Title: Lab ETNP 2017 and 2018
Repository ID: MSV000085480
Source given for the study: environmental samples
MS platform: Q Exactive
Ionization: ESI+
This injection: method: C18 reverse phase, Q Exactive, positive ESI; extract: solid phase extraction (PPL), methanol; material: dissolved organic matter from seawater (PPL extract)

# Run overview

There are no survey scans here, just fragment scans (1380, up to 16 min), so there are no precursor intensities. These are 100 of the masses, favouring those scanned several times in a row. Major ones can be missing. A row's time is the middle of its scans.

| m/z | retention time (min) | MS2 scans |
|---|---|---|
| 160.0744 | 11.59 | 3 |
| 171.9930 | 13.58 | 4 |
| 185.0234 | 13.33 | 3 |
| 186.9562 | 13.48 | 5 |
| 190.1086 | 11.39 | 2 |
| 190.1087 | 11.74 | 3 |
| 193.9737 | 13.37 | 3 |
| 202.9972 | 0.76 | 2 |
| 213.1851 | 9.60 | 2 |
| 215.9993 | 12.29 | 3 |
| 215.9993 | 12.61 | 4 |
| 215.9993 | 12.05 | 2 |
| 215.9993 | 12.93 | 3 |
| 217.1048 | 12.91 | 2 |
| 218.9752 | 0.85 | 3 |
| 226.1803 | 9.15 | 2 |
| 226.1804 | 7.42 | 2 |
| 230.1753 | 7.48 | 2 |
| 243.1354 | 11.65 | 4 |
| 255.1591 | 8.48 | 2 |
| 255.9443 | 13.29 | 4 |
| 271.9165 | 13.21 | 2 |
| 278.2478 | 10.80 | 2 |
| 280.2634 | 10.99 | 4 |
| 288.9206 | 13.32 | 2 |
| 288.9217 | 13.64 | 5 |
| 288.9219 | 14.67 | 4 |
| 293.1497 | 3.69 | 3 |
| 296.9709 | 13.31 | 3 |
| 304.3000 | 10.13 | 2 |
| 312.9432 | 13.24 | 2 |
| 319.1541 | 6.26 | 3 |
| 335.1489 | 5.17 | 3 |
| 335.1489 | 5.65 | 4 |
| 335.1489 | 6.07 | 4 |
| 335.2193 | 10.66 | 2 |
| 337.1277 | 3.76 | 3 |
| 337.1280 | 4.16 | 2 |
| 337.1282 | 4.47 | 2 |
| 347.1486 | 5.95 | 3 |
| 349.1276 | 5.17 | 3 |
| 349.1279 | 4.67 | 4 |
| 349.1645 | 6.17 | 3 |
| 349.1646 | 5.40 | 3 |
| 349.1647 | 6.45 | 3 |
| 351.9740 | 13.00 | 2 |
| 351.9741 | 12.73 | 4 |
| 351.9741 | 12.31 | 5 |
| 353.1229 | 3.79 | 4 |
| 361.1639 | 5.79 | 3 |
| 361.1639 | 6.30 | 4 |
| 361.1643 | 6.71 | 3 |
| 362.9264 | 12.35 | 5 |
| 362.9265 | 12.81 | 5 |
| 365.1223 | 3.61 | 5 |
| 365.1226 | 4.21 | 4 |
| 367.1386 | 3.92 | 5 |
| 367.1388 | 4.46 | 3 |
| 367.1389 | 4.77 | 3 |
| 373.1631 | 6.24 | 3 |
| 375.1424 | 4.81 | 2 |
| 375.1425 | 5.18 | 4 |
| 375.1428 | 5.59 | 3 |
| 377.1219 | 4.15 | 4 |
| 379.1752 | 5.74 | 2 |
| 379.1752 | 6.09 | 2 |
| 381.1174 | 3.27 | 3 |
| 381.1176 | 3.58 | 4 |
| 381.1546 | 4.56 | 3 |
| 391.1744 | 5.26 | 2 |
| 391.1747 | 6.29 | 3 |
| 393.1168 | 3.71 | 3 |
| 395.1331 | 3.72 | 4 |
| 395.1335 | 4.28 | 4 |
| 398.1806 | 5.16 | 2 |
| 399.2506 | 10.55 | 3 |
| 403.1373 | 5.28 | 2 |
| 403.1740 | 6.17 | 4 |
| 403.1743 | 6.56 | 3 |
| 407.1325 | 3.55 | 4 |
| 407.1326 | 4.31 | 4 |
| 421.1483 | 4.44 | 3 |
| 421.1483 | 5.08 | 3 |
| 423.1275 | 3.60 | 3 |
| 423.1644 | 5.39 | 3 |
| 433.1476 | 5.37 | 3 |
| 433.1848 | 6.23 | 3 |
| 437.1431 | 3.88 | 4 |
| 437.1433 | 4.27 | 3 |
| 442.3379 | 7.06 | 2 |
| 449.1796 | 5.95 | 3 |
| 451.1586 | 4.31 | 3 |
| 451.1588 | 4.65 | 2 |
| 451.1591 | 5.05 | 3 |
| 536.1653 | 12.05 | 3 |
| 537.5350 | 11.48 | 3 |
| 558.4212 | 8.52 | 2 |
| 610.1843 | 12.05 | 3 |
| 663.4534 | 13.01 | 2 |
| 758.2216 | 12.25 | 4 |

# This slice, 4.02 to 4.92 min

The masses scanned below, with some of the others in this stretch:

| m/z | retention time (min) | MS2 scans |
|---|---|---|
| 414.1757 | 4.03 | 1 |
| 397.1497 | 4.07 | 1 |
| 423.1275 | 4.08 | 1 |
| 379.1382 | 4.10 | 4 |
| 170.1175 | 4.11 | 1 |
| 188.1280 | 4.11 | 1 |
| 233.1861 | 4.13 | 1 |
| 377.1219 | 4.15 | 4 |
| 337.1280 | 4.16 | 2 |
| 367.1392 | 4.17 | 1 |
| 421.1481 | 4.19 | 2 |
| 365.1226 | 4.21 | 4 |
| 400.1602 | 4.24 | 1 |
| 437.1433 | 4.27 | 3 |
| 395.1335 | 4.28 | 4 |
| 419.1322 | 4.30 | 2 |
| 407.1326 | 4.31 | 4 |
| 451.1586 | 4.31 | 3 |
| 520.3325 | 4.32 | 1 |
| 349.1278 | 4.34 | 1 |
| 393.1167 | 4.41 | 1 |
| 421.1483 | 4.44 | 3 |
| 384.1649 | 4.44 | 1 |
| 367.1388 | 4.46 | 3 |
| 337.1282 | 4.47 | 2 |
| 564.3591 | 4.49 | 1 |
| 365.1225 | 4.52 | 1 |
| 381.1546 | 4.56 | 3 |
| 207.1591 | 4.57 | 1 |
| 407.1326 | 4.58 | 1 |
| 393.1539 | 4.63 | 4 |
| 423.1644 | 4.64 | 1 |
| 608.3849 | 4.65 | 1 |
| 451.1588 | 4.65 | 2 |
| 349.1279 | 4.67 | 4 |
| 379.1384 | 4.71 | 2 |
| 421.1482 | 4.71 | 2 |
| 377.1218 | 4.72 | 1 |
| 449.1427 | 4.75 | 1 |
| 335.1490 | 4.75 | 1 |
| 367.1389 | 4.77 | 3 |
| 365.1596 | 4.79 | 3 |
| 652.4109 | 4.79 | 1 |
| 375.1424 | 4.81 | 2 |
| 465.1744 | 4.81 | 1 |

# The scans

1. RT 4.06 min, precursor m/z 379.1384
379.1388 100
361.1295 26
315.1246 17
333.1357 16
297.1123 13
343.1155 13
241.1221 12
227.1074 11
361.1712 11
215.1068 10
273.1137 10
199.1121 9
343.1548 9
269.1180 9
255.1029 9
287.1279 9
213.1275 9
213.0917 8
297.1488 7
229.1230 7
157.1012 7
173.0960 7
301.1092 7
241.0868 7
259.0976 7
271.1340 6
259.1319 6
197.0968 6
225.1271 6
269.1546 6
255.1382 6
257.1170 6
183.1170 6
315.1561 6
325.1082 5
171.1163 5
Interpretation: Composition C19H23O8+; not identified further.
Peak assignments:
  157.1012: C12H13+
  171.1163: C13H15+
  173.0960: C12H13O+
  183.1170: C14H15+ (C5H8O8 lost)
  197.0968: C14H13O+ (C5H10O7 lost)
  199.1121: C14H15O+ (C5H8O7 lost)
  213.0917: C14H13O2+ (C5H10O6 lost)
  213.1275: C15H17O+ (C4H6O7 lost)
  215.1068: C14H15O2+ (C5H8O6 lost)
  225.1271: C16H17O+ (C3H6O7 lost)
  227.1074: C15H15O2+ (C4H8O6 lost)
  229.1230: C15H17O2+ (C4H6O6 lost)
  241.0868: C15H13O3+ (C4H10O5 lost)
  241.1221: C16H17O2+ (C3H6O6 lost)
  255.1382: C17H19O2+ (C2H4O6 lost)
  257.1170: C16H17O3+ (C3H6O5 lost)
  259.0976: C15H15O4+ (C4H8O4 lost)
  269.1180: C17H17O3+ (C2H6O5 lost)
  271.1340: C17H19O3+ (C2H4O5 lost)
  287.1279: C17H19O4+ (C2H4O4 lost)
  297.1123: C18H17O4+
  325.1082: C19H17O5+ (3 H2O lost)
  361.1295: C19H21O7+ (H2O lost)
  379.1388: precursor

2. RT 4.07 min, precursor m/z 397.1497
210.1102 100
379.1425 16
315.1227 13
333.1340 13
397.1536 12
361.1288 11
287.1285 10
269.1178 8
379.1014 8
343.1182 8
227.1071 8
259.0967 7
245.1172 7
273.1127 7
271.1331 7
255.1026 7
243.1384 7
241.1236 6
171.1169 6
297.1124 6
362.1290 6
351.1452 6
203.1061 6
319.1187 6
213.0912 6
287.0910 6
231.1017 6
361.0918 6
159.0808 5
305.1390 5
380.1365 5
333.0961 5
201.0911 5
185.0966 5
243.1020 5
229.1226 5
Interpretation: Composition C19H25O9+; not identified further.
Peak assignments:
  159.0808: C11H11O+
  171.1169: C13H15+
  185.0966: C13H13O+
  201.0911: C13H13O2+ (C6H12O7 lost)
  203.1061: C13H15O2+ (C6H10O7 lost)
  213.0912: C14H13O2+ (C5H12O7 lost)
  227.1071: C15H15O2+ (C4H10O7 lost)
  229.1226: C15H17O2+ (C4H8O7 lost)
  231.1017: C14H15O3+ (C5H10O6 lost)
  243.1020: C15H15O3+ (C4H10O6 lost)
  243.1384: C16H19O2+ (C3H6O7 lost)
  245.1172: C15H17O3+ (C4H8O6 lost)
  255.1026: C16H15O3+
  259.0967: C15H15O4+ (C4H10O5 lost)
  269.1178: C17H17O3+
  271.1331: C17H19O3+ (C2H6O6 lost)
  273.1127: C16H17O4+ (C3H8O5 lost)
  287.0910: C16H15O5+
  287.1285: C17H19O4+ (C2H6O5 lost)
  297.1124: C18H17O4+
  305.1390: C17H21O5+ (C2H4O4 lost)
  315.1227: C18H19O5+
  319.1187: C17H19O6+ (C2H6O3 lost)
  333.1340: C18H21O6+ (CH2O2 + H2O lost)
  343.1182: C19H19O6+ (3 H2O lost)
  361.1288: C19H21O7+ (2 H2O lost)
  397.1536: precursor

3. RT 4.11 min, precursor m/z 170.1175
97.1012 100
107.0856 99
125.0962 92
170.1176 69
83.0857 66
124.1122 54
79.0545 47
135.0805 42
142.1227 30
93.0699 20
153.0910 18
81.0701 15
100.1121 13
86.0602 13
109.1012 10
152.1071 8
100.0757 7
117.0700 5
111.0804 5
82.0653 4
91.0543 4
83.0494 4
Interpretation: Composition C9H16NO2+; not identified further.
Peak assignments:
  79.0545: C6H7+ (C3H9NO2 lost)
  81.0701: C6H9+ (C3H7NO2 lost)
  82.0653: C5H8N+ (C4H8O2 lost)
  83.0857: C6H11+ (C3H5NO2 lost)
  86.0602: C4H8NO+ (C5H8O lost)
  93.0699: C7H9+ (C2H7NO2 lost)
  97.1012: C7H13+ (C2H3NO2 lost)
  100.0757: C5H10NO+ (C4H6O lost)
  100.1121: C6H14N+ (C3H2O2 lost)
  107.0856: C8H11+ (CH5NO2 lost)
  109.1012: C8H13+ (CH3NO2 lost)
  111.0804: C7H11O+ (C2H5NO lost)
  117.0700: C9H9+ (2 H2O + NH3 lost)
  124.1122: C8H14N+ (CH2O2 lost)
  125.0962: C8H13O+ (CH3NO lost)
  135.0805: C9H11O+ (H2O + NH3 lost)
  142.1227: C8H16NO+ (CO lost)
  152.1071: C9H14NO+ (H2O lost)
  153.0910: C9H13O2+ (NH3 lost)
  170.1176: precursor

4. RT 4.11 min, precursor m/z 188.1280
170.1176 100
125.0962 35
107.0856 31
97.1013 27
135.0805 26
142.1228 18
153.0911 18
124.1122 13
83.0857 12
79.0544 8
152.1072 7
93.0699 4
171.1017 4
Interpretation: Tentatively 9-amino-9-oxononanoic acid, NC(=O)CCCCCCCC(=O)O (C9H17NO3, [M+H]+). Class: Fatty Acyls.
Chance of each structure for C9H17NO3 [M+H]+:
  9-amino-9-oxononanoic acid, NC(=O)CCCCCCCC(=O)O: 0.53
  8-amino-7-oxononanoic acid, CC(N)C(=O)CCCCCC(=O)O: 0.07
  8-amino-2-methyl-8-oxooctanoic acid, CC(CCCCCC(N)=O)C(=O)O: 0.05
  other: 0.35
Peak assignments:
  79.0544: C6H7+
  83.0857: C6H11+ (C3H7NO3 lost)
  97.1013: C7H13+ (C2H5NO3 lost)
  107.0856: C8H11+
  124.1122: C8H14N+ (CH2O2 + H2O lost)
  125.0962: C8H13O+ (CH5NO2 lost)
  135.0805: C9H11O+ (2 H2O + NH3 lost)
  142.1228: C8H16NO+ (CH2O2 lost)
  152.1072: C9H14NO+ (2 H2O lost)
  153.0911: C9H13O2+ (H2O + NH3 lost)
  170.1176: C9H16NO2+ (H2O lost)

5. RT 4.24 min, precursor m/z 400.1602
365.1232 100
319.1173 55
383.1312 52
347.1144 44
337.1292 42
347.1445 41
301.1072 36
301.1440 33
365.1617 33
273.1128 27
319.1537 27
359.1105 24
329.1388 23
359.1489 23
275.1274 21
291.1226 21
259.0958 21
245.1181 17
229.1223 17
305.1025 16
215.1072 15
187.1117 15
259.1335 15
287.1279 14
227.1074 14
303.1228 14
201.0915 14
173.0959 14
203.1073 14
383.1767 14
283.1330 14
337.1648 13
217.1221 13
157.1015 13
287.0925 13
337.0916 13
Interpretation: Ion C18H26NO9+, likely [M+NH4]+ of C18H22O9; structure open.
Peak assignments:
  157.1015: C12H13+
  173.0959: C12H13O+
  187.1117: C13H15O+
  201.0915: C13H13O2+ (C5H13NO7 lost)
  203.1073: C13H15O2+ (C5H11NO7 lost)
  215.1072: C14H15O2+ (C4H11NO7 lost)
  217.1221: C14H17O2+ (C4H9NO7 lost)
  227.1074: C15H15O2+
  229.1223: C15H17O2+ (C3H9NO7 lost)
  245.1181: C15H17O3+ (C3H9NO6 lost)
  259.0958: C15H15O4+
  259.1335: C16H19O3+ (C2H7NO6 lost)
  273.1128: C16H17O4+
  275.1274: C16H19O4+ (C2H7NO5 lost)
  287.0925: C16H15O5+
  287.1279: C17H19O4+
  291.1226: C16H19O5+ (C2H7NO4 lost)
  301.1072: C17H17O5+
  303.1228: C17H19O5+
  305.1025: C16H17O6+
  319.1173: C17H19O6+
  337.0916: C16H17O8+
  337.1292: C17H21O7+ (CH5NO2 lost)
  365.1232: C18H21O8+ (H2O + NH3 lost)

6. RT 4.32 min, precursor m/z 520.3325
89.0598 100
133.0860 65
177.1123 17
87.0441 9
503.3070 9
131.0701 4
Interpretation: Putatively undecaethylene glycol (C22H46O12, [M+NH4]+): OCCOCCOCCOCCOCCOCCOCCOCCOCCOCCOCCO. Belongs to Organooxygen compounds.
Peak assignments:
  87.0441: C4H7O2+
  89.0598: C4H9O2+ from *CCOCCO
  131.0701: C6H11O3+
  133.0860: C6H13O3+ from *CCOCCOCCO
  177.1123: C8H17O4+ from *CCOCCOCCOCCO
  503.3070: C22H47O12+ (NH3 lost)

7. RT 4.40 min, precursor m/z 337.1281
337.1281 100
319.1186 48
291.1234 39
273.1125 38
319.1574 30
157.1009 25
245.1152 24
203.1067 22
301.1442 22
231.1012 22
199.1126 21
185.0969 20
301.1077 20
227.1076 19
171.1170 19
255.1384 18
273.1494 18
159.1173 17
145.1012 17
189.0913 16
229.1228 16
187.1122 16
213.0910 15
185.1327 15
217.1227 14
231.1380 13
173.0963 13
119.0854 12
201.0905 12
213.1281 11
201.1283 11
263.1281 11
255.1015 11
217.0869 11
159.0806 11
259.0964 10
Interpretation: Tentative composition C17H21O7+.
Peak assignments:
  119.0854: C9H11+
  145.1012: C11H13+ (C6H8O7 lost)
  157.1009: C12H13+ (C5H8O7 lost)
  159.0806: C11H11O+ (C6H10O6 lost)
  159.1173: C12H15+ (C5H6O7 lost)
  171.1170: C13H15+ (C4H6O7 lost)
  173.0963: C12H13O+ (C5H8O6 lost)
  185.0969: C13H13O+ (C4H8O6 lost)
  185.1327: C14H17+ (C3H4O7 lost)
  187.1122: C13H15O+ (C4H6O6 lost)
  189.0913: C12H13O2+ (C5H8O5 lost)
  199.1126: C14H15O+ (C3H6O6 lost)
  201.0905: C13H13O2+ (C4H8O5 lost)
  201.1283: C14H17O+ (C3H4O6 lost)
  203.1067: C13H15O2+ (C4H6O5 lost)
  213.0910: C14H13O2+ (C3H8O5 lost)
  213.1281: C15H17O+ (C2H4O6 lost)
  217.0869: C13H13O3+ (C4H8O4 lost)
  217.1227: C14H17O2+ (C3H4O5 lost)
  227.1076: C15H15O2+ (C2H6O5 lost)
  229.1228: C15H17O2+ (C2H4O5 lost)
  231.1012: C14H15O3+ (C3H6O4 lost)
  231.1380: C15H19O2+ (C2H2O5 lost)
  255.1015: C16H15O3+
  259.0964: C15H15O4+ (C2H6O3 lost)
  263.1281: C15H19O4+ (C2H2O3 lost)
  273.1125: C16H17O4+ (CH2O2 + H2O lost)
  291.1234: C16H19O5+ (CH2O2 lost)
  301.1077: C17H17O5+ (2 H2O lost)
  319.1186: C17H19O6+ (H2O lost)
  337.1281: precursor

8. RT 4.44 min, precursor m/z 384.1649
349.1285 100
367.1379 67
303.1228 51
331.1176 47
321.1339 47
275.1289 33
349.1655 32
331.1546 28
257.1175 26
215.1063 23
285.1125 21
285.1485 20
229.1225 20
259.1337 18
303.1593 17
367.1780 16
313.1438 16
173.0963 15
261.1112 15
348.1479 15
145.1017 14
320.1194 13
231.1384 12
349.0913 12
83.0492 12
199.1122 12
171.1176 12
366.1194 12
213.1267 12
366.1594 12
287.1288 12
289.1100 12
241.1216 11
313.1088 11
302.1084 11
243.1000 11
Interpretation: Ion C18H26NO8+, likely [M+NH4]+ of C18H22O8; structure open.
Peak assignments:
  83.0492: C5H7O+
  145.1017: C11H13+
  171.1176: C13H15+
  173.0963: C12H13O+
  199.1122: C14H15O+ (C4H11NO7 lost)
  213.1267: C15H17O+ (C3H9NO7 lost)
  215.1063: C14H15O2+ (C4H11NO6 lost)
  229.1225: C15H17O2+ (C3H9NO6 lost)
  231.1384: C15H19O2+ (C3H7NO6 lost)
  241.1216: C16H17O2+
  257.1175: C16H17O3+
  259.1337: C16H19O3+ (C2H7NO5 lost)
  275.1289: C16H19O4+ (C2H7NO4 lost)
  285.1125: C17H17O4+
  287.1288: C17H19O4+
  303.1228: C17H19O5+
  321.1339: C17H21O6+ (CH5NO2 lost)
  331.1176: C18H19O6+ (2 H2O + NH3 lost)
  349.1285: C18H21O7+ (H2O + NH3 lost)
  367.1379: C18H23O8+ (NH3 lost)

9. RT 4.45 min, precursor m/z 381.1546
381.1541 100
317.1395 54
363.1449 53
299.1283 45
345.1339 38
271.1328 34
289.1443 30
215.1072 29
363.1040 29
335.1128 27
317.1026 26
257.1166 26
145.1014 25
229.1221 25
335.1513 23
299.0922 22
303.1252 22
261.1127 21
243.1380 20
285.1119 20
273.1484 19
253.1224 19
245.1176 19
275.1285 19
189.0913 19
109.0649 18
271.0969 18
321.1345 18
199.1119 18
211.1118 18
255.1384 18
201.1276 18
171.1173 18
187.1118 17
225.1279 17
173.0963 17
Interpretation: Ion C19H25O8+, likely [M+H]+ of C19H24O8; structure open.
Peak assignments:
  109.0649: C7H9O+
  145.1014: C11H13+
  171.1173: C13H15+
  173.0963: C12H13O+
  187.1118: C13H15O+ (C6H10O7 lost)
  189.0913: C12H13O2+ (C7H12O6 lost)
  199.1119: C14H15O+ (C5H10O7 lost)
  201.1276: C14H17O+ (C5H8O7 lost)
  211.1118: C15H15O+ (C4H10O7 lost)
  215.1072: C14H15O2+ (C5H10O6 lost)
  225.1279: C16H17O+ (C3H8O7 lost)
  229.1221: C15H17O2+ (C4H8O6 lost)
  243.1380: C16H19O2+ (C3H6O6 lost)
  245.1176: C15H17O3+ (C4H8O5 lost)
  253.1224: C17H17O2+
  255.1384: C17H19O2+ (C2H6O6 lost)
  257.1166: C16H17O3+ (C3H8O5 lost)
  261.1127: C15H17O4+ (C4H8O4 lost)
  271.0969: C16H15O4+
  271.1328: C17H19O3+ (C2H6O5 lost)
  273.1484: C17H21O3+ (C2H4O5 lost)
  275.1285: C16H19O4+ (C3H6O4 lost)
  285.1119: C17H17O4+
  289.1443: C17H21O4+ (C2H4O4 lost)
  299.0922: C17H15O5+
  299.1283: C18H19O4+
  317.1026: C17H17O6+
  317.1395: C18H21O5+ (CH2O2 + H2O lost)
  321.1345: C17H21O6+ (C2H4O2 lost)
  335.1128: C17H19O7+ (C2H6O lost)
  345.1339: C19H21O6+ (2 H2O lost)
  363.1449: C19H23O7+ (H2O lost)
  381.1541: precursor

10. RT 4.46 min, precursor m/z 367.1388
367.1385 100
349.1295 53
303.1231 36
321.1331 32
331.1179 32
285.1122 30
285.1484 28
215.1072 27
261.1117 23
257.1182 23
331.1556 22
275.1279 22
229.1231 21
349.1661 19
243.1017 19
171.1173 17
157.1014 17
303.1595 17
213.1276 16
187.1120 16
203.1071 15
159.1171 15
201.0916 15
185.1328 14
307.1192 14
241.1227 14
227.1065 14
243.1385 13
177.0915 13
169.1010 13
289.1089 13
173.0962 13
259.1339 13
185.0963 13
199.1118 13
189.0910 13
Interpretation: Appears at about the same time as scan 8, and together they fit one molecule, C18H22O8, as [M+NH4]+ there and [M+H]+ here. The ion is then C18H23O8+.
Peak assignments:
  157.1014: C12H13+
  159.1171: C12H15+
  169.1010: C13H13+ (C5H10O8 lost)
  171.1173: C13H15+ (C5H8O8 lost)
  173.0962: C12H13O+ (C6H10O7 lost)
  177.0915: C11H13O2+ (C7H10O6 lost)
  185.0963: C13H13O+ (C5H10O7 lost)
  185.1328: C14H17+ (C4H6O8 lost)
  187.1120: C13H15O+ (C5H8O7 lost)
  189.0910: C12H13O2+ (C6H10O6 lost)
  199.1118: C14H15O+ (C4H8O7 lost)
  201.0916: C13H13O2+ (C5H10O6 lost)
  203.1071: C13H15O2+ (C5H8O6 lost)
  213.1276: C15H17O+ (C3H6O7 lost)
  215.1072: C14H15O2+ (C4H8O6 lost)
  227.1065: C15H15O2+ (C3H8O6 lost)
  229.1231: C15H17O2+ (C3H6O6 lost)
  241.1227: C16H17O2+ (C2H6O6 lost)
  243.1017: C15H15O3+ (C3H8O5 lost)
  243.1385: C16H19O2+ (C2H4O6 lost)
  257.1182: C16H17O3+ (C2H6O5 lost)
  259.1339: C16H19O3+ (C2H4O5 lost)
  261.1117: C15H17O4+ (C3H6O4 lost)
  275.1279: C16H19O4+ (C2H4O4 lost)
  285.1122: C17H17O4+
  303.1231: C17H19O5+ (CH2O2 + H2O lost)
  321.1331: C17H21O6+ (CH2O2 lost)
  331.1179: C18H19O6+ (2 H2O lost)
  349.1295: C18H21O7+ (H2O lost)
  367.1385: precursor

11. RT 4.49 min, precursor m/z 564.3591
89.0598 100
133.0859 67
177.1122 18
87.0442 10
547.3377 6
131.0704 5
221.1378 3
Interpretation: [M+NH4]+, C24H50O13, OCCOCCOCCOCCOCCOCCOCCOCCOCCOCCOCCOCCO, dodecaethylene glycol [level 2]. (Organic oxygen compounds / Organooxygen compounds).
Peak assignments:
  87.0442: C4H7O2+
  89.0598: C4H9O2+ from *CCOCCO
  131.0704: C6H11O3+
  133.0859: C6H13O3+ from *CCOCCOCCO
  177.1122: C8H17O4+ from *CCOCCOCCOCCO
  221.1378: C10H21O5+ from *CCOCCOCCOCCOCCO

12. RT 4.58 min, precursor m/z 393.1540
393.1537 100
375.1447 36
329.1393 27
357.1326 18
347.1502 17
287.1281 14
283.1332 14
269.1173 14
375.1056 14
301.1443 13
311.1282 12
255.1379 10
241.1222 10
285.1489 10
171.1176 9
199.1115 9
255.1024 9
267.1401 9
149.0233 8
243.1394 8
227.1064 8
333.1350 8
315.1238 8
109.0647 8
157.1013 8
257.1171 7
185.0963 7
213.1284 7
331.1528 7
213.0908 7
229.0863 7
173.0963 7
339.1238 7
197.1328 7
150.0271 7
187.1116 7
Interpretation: Composition C20H25O8+; not identified further.
Peak assignments:
  109.0647: C7H9O+
  149.0233: C8H5O3+
  157.1013: C12H13+
  171.1176: C13H15+
  173.0963: C12H13O+
  185.0963: C13H13O+
  187.1116: C13H15O+
  197.1328: C15H17+ (C5H8O8 lost)
  199.1115: C14H15O+ (C6H10O7 lost)
  213.0908: C14H13O2+ (C6H12O6 lost)
  213.1284: C15H17O+ (C5H8O7 lost)
  227.1064: C15H15O2+ (C5H10O6 lost)
  229.0863: C14H13O3+ (C6H12O5 lost)
  241.1222: C16H17O2+ (C4H8O6 lost)
  255.1024: C16H15O3+ (C4H10O5 lost)
  255.1379: C17H19O2+ (C3H6O6 lost)
  257.1171: C16H17O3+ (C4H8O5 lost)
  269.1173: C17H17O3+ (C3H8O5 lost)
  283.1332: C18H19O3+ (C2H6O5 lost)
  285.1489: C18H21O3+ (C2H4O5 lost)
  287.1281: C17H19O4+ (C3H6O4 lost)
  301.1443: C18H21O4+ (C2H4O4 lost)
  311.1282: C19H19O4+
  315.1238: C18H19O5+ (C2H6O3 lost)
  329.1393: C19H21O5+ (CH2O2 + H2O lost)
  339.1238: C20H19O5+ (3 H2O lost)
  357.1326: C20H21O6+ (2 H2O lost)
  375.1447: C20H23O7+ (H2O lost)
  393.1537: precursor

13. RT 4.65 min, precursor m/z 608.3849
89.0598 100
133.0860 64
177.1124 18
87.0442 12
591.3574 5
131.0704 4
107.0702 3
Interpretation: Tentative: HO-PEG13-OH (C26H54O14, [M+NH4]+), OCCOCCOCCOCCOCCOCCOCCOCCOCCOCCOCCOCCOCCO, or a close isomer.
Peak assignments:
  87.0442: C4H7O2+
  89.0598: C4H9O2+
  133.0860: C6H13O3+
  177.1124: C8H17O4+

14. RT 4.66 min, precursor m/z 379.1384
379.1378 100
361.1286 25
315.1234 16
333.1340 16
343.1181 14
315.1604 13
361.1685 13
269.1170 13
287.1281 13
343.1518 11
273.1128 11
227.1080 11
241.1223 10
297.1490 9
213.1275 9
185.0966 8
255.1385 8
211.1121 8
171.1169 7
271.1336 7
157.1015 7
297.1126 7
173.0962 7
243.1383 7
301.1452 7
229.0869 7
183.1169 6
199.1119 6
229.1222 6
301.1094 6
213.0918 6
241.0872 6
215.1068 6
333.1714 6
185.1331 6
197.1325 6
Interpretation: Composition C19H23O8+; not identified further.
Peak assignments:
  157.1015: C12H13+
  171.1169: C13H15+
  173.0962: C12H13O+
  183.1169: C14H15+ (C5H8O8 lost)
  185.0966: C13H13O+ (C6H10O7 lost)
  185.1331: C14H17+ (C5H6O8 lost)
  197.1325: C15H17+ (C4H6O8 lost)
  199.1119: C14H15O+ (C5H8O7 lost)
  211.1121: C15H15O+ (C4H8O7 lost)
  213.0918: C14H13O2+ (C5H10O6 lost)
  213.1275: C15H17O+ (C4H6O7 lost)
  215.1068: C14H15O2+ (C5H8O6 lost)
  229.0869: C14H13O3+ (C5H10O5 lost)
  229.1222: C15H17O2+ (C4H6O6 lost)
  241.1223: C16H17O2+ (C3H6O6 lost)
  243.1383: C16H19O2+ (C3H4O6 lost)
  255.1385: C17H19O2+ (C2H4O6 lost)
  269.1170: C17H17O3+ (C2H6O5 lost)
  271.1336: C17H19O3+ (C2H4O5 lost)
  273.1128: C16H17O4+ (C3H6O4 lost)
  287.1281: C17H19O4+ (C2H4O4 lost)
  297.1126: C18H17O4+
  315.1234: C18H19O5+ (CH2O2 + H2O lost)
  333.1340: C18H21O6+ (CH2O2 lost)
  343.1181: C19H19O6+ (2 H2O lost)
  361.1286: C19H21O7+ (H2O lost)
  379.1378: precursor

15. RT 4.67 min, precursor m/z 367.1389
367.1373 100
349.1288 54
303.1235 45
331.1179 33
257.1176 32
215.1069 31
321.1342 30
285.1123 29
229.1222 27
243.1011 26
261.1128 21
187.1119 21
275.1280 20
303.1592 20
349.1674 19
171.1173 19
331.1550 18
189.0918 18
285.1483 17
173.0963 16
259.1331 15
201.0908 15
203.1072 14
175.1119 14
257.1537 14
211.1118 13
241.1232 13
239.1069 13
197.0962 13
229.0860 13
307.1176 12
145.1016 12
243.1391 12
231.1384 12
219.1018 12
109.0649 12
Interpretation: Composition C18H23O8+; not identified further.
Peak assignments:
  109.0649: C7H9O+
  145.1016: C11H13+
  171.1173: C13H15+ (C5H8O8 lost)
  173.0963: C12H13O+ (C6H10O7 lost)
  175.1119: C12H15O+ (C6H8O7 lost)
  187.1119: C13H15O+ (C5H8O7 lost)
  189.0918: C12H13O2+ (C6H10O6 lost)
  197.0962: C14H13O+ (C4H10O7 lost)
  201.0908: C13H13O2+ (C5H10O6 lost)
  203.1072: C13H15O2+ (C5H8O6 lost)
  211.1118: C15H15O+ (C3H8O7 lost)
  215.1069: C14H15O2+ (C4H8O6 lost)
  219.1018: C13H15O3+ (C5H8O5 lost)
  229.0860: C14H13O3+ (C4H10O5 lost)
  229.1222: C15H17O2+ (C3H6O6 lost)
  231.1384: C15H19O2+ (C3H4O6 lost)
  239.1069: C16H15O2+
  241.1232: C16H17O2+ (C2H6O6 lost)
  243.1011: C15H15O3+ (C3H8O5 lost)
  243.1391: C16H19O2+ (C2H4O6 lost)
  257.1176: C16H17O3+ (C2H6O5 lost)
  259.1331: C16H19O3+ (C2H4O5 lost)
  261.1128: C15H17O4+ (C3H6O4 lost)
  275.1280: C16H19O4+ (C2H4O4 lost)
  285.1123: C17H17O4+
  303.1235: C17H19O5+ (CH2O2 + H2O lost)
  307.1176: C16H19O6+ (C2H4O2 lost)
  321.1342: C17H21O6+ (CH2O2 lost)
  331.1179: C18H19O6+ (2 H2O lost)
  349.1288: C18H21O7+ (H2O lost)
  367.1373: precursor

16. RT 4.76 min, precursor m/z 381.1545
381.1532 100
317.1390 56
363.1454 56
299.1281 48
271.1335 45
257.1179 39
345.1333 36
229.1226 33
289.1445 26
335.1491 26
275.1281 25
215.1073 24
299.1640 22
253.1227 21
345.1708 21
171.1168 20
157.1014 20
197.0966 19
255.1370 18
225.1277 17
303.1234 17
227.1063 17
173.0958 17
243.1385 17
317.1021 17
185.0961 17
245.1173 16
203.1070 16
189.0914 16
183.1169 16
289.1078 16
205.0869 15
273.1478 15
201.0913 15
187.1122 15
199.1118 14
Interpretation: Ion C19H25O8+, likely [M+H]+ of C19H24O8; structure open.
Peak assignments:
  157.1014: C12H13+
  171.1168: C13H15+
  173.0958: C12H13O+
  183.1169: C14H15+ (C5H10O8 lost)
  185.0961: C13H13O+ (C6H12O7 lost)
  187.1122: C13H15O+ (C6H10O7 lost)
  189.0914: C12H13O2+ (C7H12O6 lost)
  197.0966: C14H13O+ (C5H12O7 lost)
  199.1118: C14H15O+ (C5H10O7 lost)
  201.0913: C13H13O2+ (C6H12O6 lost)
  203.1070: C13H15O2+ (C6H10O6 lost)
  205.0869: C12H13O3+ (C7H12O5 lost)
  215.1073: C14H15O2+ (C5H10O6 lost)
  225.1277: C16H17O+ (C3H8O7 lost)
  227.1063: C15H15O2+ (C4H10O6 lost)
  229.1226: C15H17O2+ (C4H8O6 lost)
  243.1385: C16H19O2+ (C3H6O6 lost)
  245.1173: C15H17O3+ (C4H8O5 lost)
  253.1227: C17H17O2+
  257.1179: C16H17O3+ (C3H8O5 lost)
  271.1335: C17H19O3+ (C2H6O5 lost)
  273.1478: C17H21O3+ (C2H4O5 lost)
  275.1281: C16H19O4+ (C3H6O4 lost)
  289.1078: C16H17O5+ (C3H8O3 lost)
  289.1445: C17H21O4+ (C2H4O4 lost)
  299.1281: C18H19O4+
  303.1234: C17H19O5+ (C2H6O3 lost)
  317.1021: C17H17O6+
  317.1390: C18H21O5+ (CH2O2 + H2O lost)
  335.1491: C18H23O6+ (CH2O2 lost)
  345.1333: C19H21O6+ (2 H2O lost)
  381.1532: precursor

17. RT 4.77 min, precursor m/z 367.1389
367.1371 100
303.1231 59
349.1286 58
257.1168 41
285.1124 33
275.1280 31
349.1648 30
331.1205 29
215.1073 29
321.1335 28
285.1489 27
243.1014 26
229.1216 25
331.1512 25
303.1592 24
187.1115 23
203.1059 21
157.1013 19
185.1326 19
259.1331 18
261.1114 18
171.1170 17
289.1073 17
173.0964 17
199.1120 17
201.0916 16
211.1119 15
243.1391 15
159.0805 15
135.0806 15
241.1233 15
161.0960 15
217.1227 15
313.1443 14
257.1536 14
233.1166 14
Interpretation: Ion C18H23O8+, likely [M+H]+ of C18H22O8; structure open.
Peak assignments:
  135.0806: C9H11O+
  157.1013: C12H13+
  159.0805: C11H11O+
  161.0960: C11H13O+
  171.1170: C13H15+ (C5H8O8 lost)
  173.0964: C12H13O+ (C6H10O7 lost)
  185.1326: C14H17+ (C4H6O8 lost)
  187.1115: C13H15O+ (C5H8O7 lost)
  199.1120: C14H15O+ (C4H8O7 lost)
  201.0916: C13H13O2+ (C5H10O6 lost)
  203.1059: C13H15O2+ (C5H8O6 lost)
  211.1119: C15H15O+ (C3H8O7 lost)
  215.1073: C14H15O2+ (C4H8O6 lost)
  217.1227: C14H17O2+ (C4H6O6 lost)
  229.1216: C15H17O2+ (C3H6O6 lost)
  233.1166: C14H17O3+ (C4H6O5 lost)
  241.1233: C16H17O2+ (C2H6O6 lost)
  243.1014: C15H15O3+ (C3H8O5 lost)
  243.1391: C16H19O2+ (C2H4O6 lost)
  257.1168: C16H17O3+ (C2H6O5 lost)
  259.1331: C16H19O3+ (C2H4O5 lost)
  261.1114: C15H17O4+ (C3H6O4 lost)
  275.1280: C16H19O4+ (C2H4O4 lost)
  285.1124: C17H17O4+
  289.1073: C16H17O5+ (C2H6O3 lost)
  303.1231: C17H19O5+ (CH2O2 + H2O lost)
  321.1335: C17H21O6+ (CH2O2 lost)
  349.1286: C18H21O7+ (H2O lost)
  367.1371: precursor

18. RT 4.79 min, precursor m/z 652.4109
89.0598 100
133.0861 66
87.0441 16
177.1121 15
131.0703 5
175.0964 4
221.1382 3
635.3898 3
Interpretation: Level 3: C28H58O15 | [M+NH4]+ | HO-PEG14-OH or isomer | OCCOCCOCCOCCOCCOCCOCCOCCOCCOCCOCCOCCOCCOCCO.
Peak assignments:
  87.0441: C4H7O2+
  89.0598: C4H9O2+
  131.0703: C6H11O3+
  133.0861: C6H13O3+
  175.0964: C8H15O4+
  177.1121: C8H17O4+
  221.1382: C10H21O5+

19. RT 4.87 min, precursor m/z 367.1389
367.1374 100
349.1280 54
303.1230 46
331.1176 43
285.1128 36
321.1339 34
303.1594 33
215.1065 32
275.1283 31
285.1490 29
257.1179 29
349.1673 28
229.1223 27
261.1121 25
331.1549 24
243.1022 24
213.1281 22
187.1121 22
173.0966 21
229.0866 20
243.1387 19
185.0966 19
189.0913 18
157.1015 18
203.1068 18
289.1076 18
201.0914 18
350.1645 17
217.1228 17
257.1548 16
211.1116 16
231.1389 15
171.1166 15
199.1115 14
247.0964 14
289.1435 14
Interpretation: Composition C18H23O8+; not identified further.
Peak assignments:
  157.1015: C12H13+
  171.1166: C13H15+ (C5H8O8 lost)
  173.0966: C12H13O+ (C6H10O7 lost)
  185.0966: C13H13O+ (C5H10O7 lost)
  187.1121: C13H15O+ (C5H8O7 lost)
  189.0913: C12H13O2+ (C6H10O6 lost)
  199.1115: C14H15O+ (C4H8O7 lost)
  201.0914: C13H13O2+ (C5H10O6 lost)
  203.1068: C13H15O2+ (C5H8O6 lost)
  211.1116: C15H15O+ (C3H8O7 lost)
  213.1281: C15H17O+ (C3H6O7 lost)
  215.1065: C14H15O2+ (C4H8O6 lost)
  217.1228: C14H17O2+ (C4H6O6 lost)
  229.0866: C14H13O3+ (C4H10O5 lost)
  229.1223: C15H17O2+ (C3H6O6 lost)
  231.1389: C15H19O2+ (C3H4O6 lost)
  243.1022: C15H15O3+ (C3H8O5 lost)
  243.1387: C16H19O2+ (C2H4O6 lost)
  247.0964: C14H15O4+ (C4H8O4 lost)
  257.1179: C16H17O3+ (C2H6O5 lost)
  261.1121: C15H17O4+ (C3H6O4 lost)
  275.1283: C16H19O4+ (C2H4O4 lost)
  285.1128: C17H17O4+
  289.1076: C16H17O5+ (C2H6O3 lost)
  289.1435: C17H21O4+ (CH2O4 lost)
  303.1230: C17H19O5+ (CH2O2 + H2O lost)
  321.1339: C17H21O6+ (CH2O2 lost)
  331.1176: C18H19O6+ (2 H2O lost)
  349.1280: C18H21O7+ (H2O lost)
  367.1374: precursor

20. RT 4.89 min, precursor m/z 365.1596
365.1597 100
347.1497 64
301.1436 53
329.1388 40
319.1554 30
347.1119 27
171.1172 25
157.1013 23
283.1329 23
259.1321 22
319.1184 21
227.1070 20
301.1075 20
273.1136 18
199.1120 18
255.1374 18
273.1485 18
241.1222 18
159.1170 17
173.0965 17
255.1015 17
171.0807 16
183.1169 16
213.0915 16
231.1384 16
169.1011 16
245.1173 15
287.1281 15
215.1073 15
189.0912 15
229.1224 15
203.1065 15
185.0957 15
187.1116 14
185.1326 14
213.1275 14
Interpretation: Ion C19H25O7+, likely [M+H]+ of C19H24O7; structure open.
Peak assignments:
  157.1013: C12H13+
  159.1170: C12H15+
  169.1011: C13H13+ (C6H12O7 lost)
  171.0807: C12H11O+ (C7H14O6 lost)
  171.1172: C13H15+ (C6H10O7 lost)
  173.0965: C12H13O+ (C7H12O6 lost)
  183.1169: C14H15+ (C5H10O7 lost)
  185.0957: C13H13O+ (C6H12O6 lost)
  185.1326: C14H17+ (C5H8O7 lost)
  187.1116: C13H15O+ (C6H10O6 lost)
  189.0912: C12H13O2+ (C7H12O5 lost)
  199.1120: C14H15O+ (C5H10O6 lost)
  203.1065: C13H15O2+ (C6H10O5 lost)
  213.0915: C14H13O2+ (C5H12O5 lost)
  213.1275: C15H17O+ (C4H8O6 lost)
  215.1073: C14H15O2+ (C5H10O5 lost)
  227.1070: C15H15O2+ (C4H10O5 lost)
  229.1224: C15H17O2+ (C4H8O5 lost)
  231.1384: C15H19O2+ (C4H6O5 lost)
  241.1222: C16H17O2+ (C3H8O5 lost)
  245.1173: C15H17O3+ (C4H8O4 lost)
  255.1015: C16H15O3+
  255.1374: C17H19O2+ (C2H6O5 lost)
  259.1321: C16H19O3+ (C3H6O4 lost)
  273.1485: C17H21O3+ (C2H4O4 lost)
  283.1329: C18H19O3+
  287.1281: C17H19O4+ (C2H6O3 lost)
  301.1075: C17H17O5+
  301.1436: C18H21O4+ (CH2O2 + H2O lost)
  319.1184: C17H19O6+ (C2H6O lost)
  329.1388: C19H21O5+ (2 H2O lost)
  347.1497: C19H23O6+ (H2O lost)
  365.1597: precursor

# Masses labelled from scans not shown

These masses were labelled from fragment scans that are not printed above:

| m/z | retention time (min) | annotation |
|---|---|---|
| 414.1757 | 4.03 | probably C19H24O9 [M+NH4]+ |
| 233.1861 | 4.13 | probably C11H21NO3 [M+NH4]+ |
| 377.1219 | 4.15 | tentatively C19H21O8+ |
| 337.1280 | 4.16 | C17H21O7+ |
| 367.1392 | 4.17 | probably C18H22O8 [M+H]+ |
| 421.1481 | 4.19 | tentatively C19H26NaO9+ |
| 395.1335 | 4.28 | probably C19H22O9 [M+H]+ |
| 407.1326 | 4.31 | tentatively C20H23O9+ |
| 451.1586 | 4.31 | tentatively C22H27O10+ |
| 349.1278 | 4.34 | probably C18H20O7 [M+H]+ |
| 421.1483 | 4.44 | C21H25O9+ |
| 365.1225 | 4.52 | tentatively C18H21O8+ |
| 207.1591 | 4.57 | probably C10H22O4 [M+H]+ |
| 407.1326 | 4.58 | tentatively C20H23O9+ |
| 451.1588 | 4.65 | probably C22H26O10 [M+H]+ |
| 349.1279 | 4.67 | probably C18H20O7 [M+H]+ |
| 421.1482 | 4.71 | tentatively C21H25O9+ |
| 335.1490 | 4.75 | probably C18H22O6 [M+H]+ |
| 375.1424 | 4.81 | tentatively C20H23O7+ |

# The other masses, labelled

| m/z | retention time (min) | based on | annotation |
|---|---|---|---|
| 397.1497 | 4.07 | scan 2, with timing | probably [M+H]+ of the molecule that gives 414.1757 (C19H24O9) |
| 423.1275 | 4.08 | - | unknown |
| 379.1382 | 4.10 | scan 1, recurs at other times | C19H23O8+ (perhaps background, or a peak's tail) |
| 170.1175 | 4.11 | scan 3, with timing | probably [M+H-H2O]+ of the molecule that gives 188.1280 (tentatively 9-amino-9-oxononanoic acid) |
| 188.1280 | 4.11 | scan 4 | tentatively 9-amino-9-oxononanoic acid, C9H17NO3 [M+H]+ |
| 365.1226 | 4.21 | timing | probably [M+H-H2O]+ of the molecule that gives 400.1602 (C18H22O9) |
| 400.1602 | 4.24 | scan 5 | probably C18H22O9 [M+NH4]+ |
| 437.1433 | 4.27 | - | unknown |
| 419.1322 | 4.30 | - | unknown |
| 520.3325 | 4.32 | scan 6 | putatively undecaethylene glycol, C22H46O12 [M+NH4]+, usually a lab contaminant |
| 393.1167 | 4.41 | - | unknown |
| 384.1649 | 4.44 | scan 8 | probably C18H22O8 [M+NH4]+ |
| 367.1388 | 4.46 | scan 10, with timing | probably [M+H]+ of the molecule that gives 384.1649 (C18H22O8) |
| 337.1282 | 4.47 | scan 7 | tentatively C17H21O7+ |
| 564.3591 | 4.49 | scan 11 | putatively dodecaethylene glycol, C24H50O13 [M+NH4]+, usually a lab contaminant |
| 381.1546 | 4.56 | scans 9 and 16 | probably C19H24O8 [M+H]+ |
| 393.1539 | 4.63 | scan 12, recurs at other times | C20H25O8+ (perhaps background, or a peak's tail) |
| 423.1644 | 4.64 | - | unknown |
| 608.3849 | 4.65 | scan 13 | tentatively HO-PEG13-OH or an isomer, C26H54O14 [M+NH4]+, usually a lab contaminant |
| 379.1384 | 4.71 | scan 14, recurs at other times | C19H23O8+ (perhaps background, or a peak's tail) |
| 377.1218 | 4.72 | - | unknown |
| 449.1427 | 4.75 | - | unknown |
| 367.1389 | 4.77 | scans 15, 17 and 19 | probably C18H22O8 [M+H]+ |
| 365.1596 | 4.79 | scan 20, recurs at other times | probably C19H24O7 [M+H]+ (perhaps background, or a peak's tail) |
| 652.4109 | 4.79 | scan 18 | tentatively HO-PEG14-OH or an isomer, C28H58O15 [M+NH4]+, usually a lab contaminant |
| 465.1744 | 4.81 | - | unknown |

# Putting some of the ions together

- At 4.03 min, 2 masses probably come from one molecule, C19H24O9: 414.1757 [M+NH4]+ and 397.1497 [M+H]+.
- At 4.11 min, 2 masses probably come from one molecule, tentatively 9-amino-9-oxononanoic acid (C9H17NO3): 188.1280 [M+H]+ and 170.1175 [M+H-H2O]+.
- At 4.24 min, 2 masses probably come from one molecule, C18H22O9: 400.1602 [M+NH4]+ and 365.1226 [M+H-H2O]+.
- At 4.44 min, 2 masses probably come from one molecule, C18H22O8: 384.1649 [M+NH4]+ and 367.1388 [M+H]+.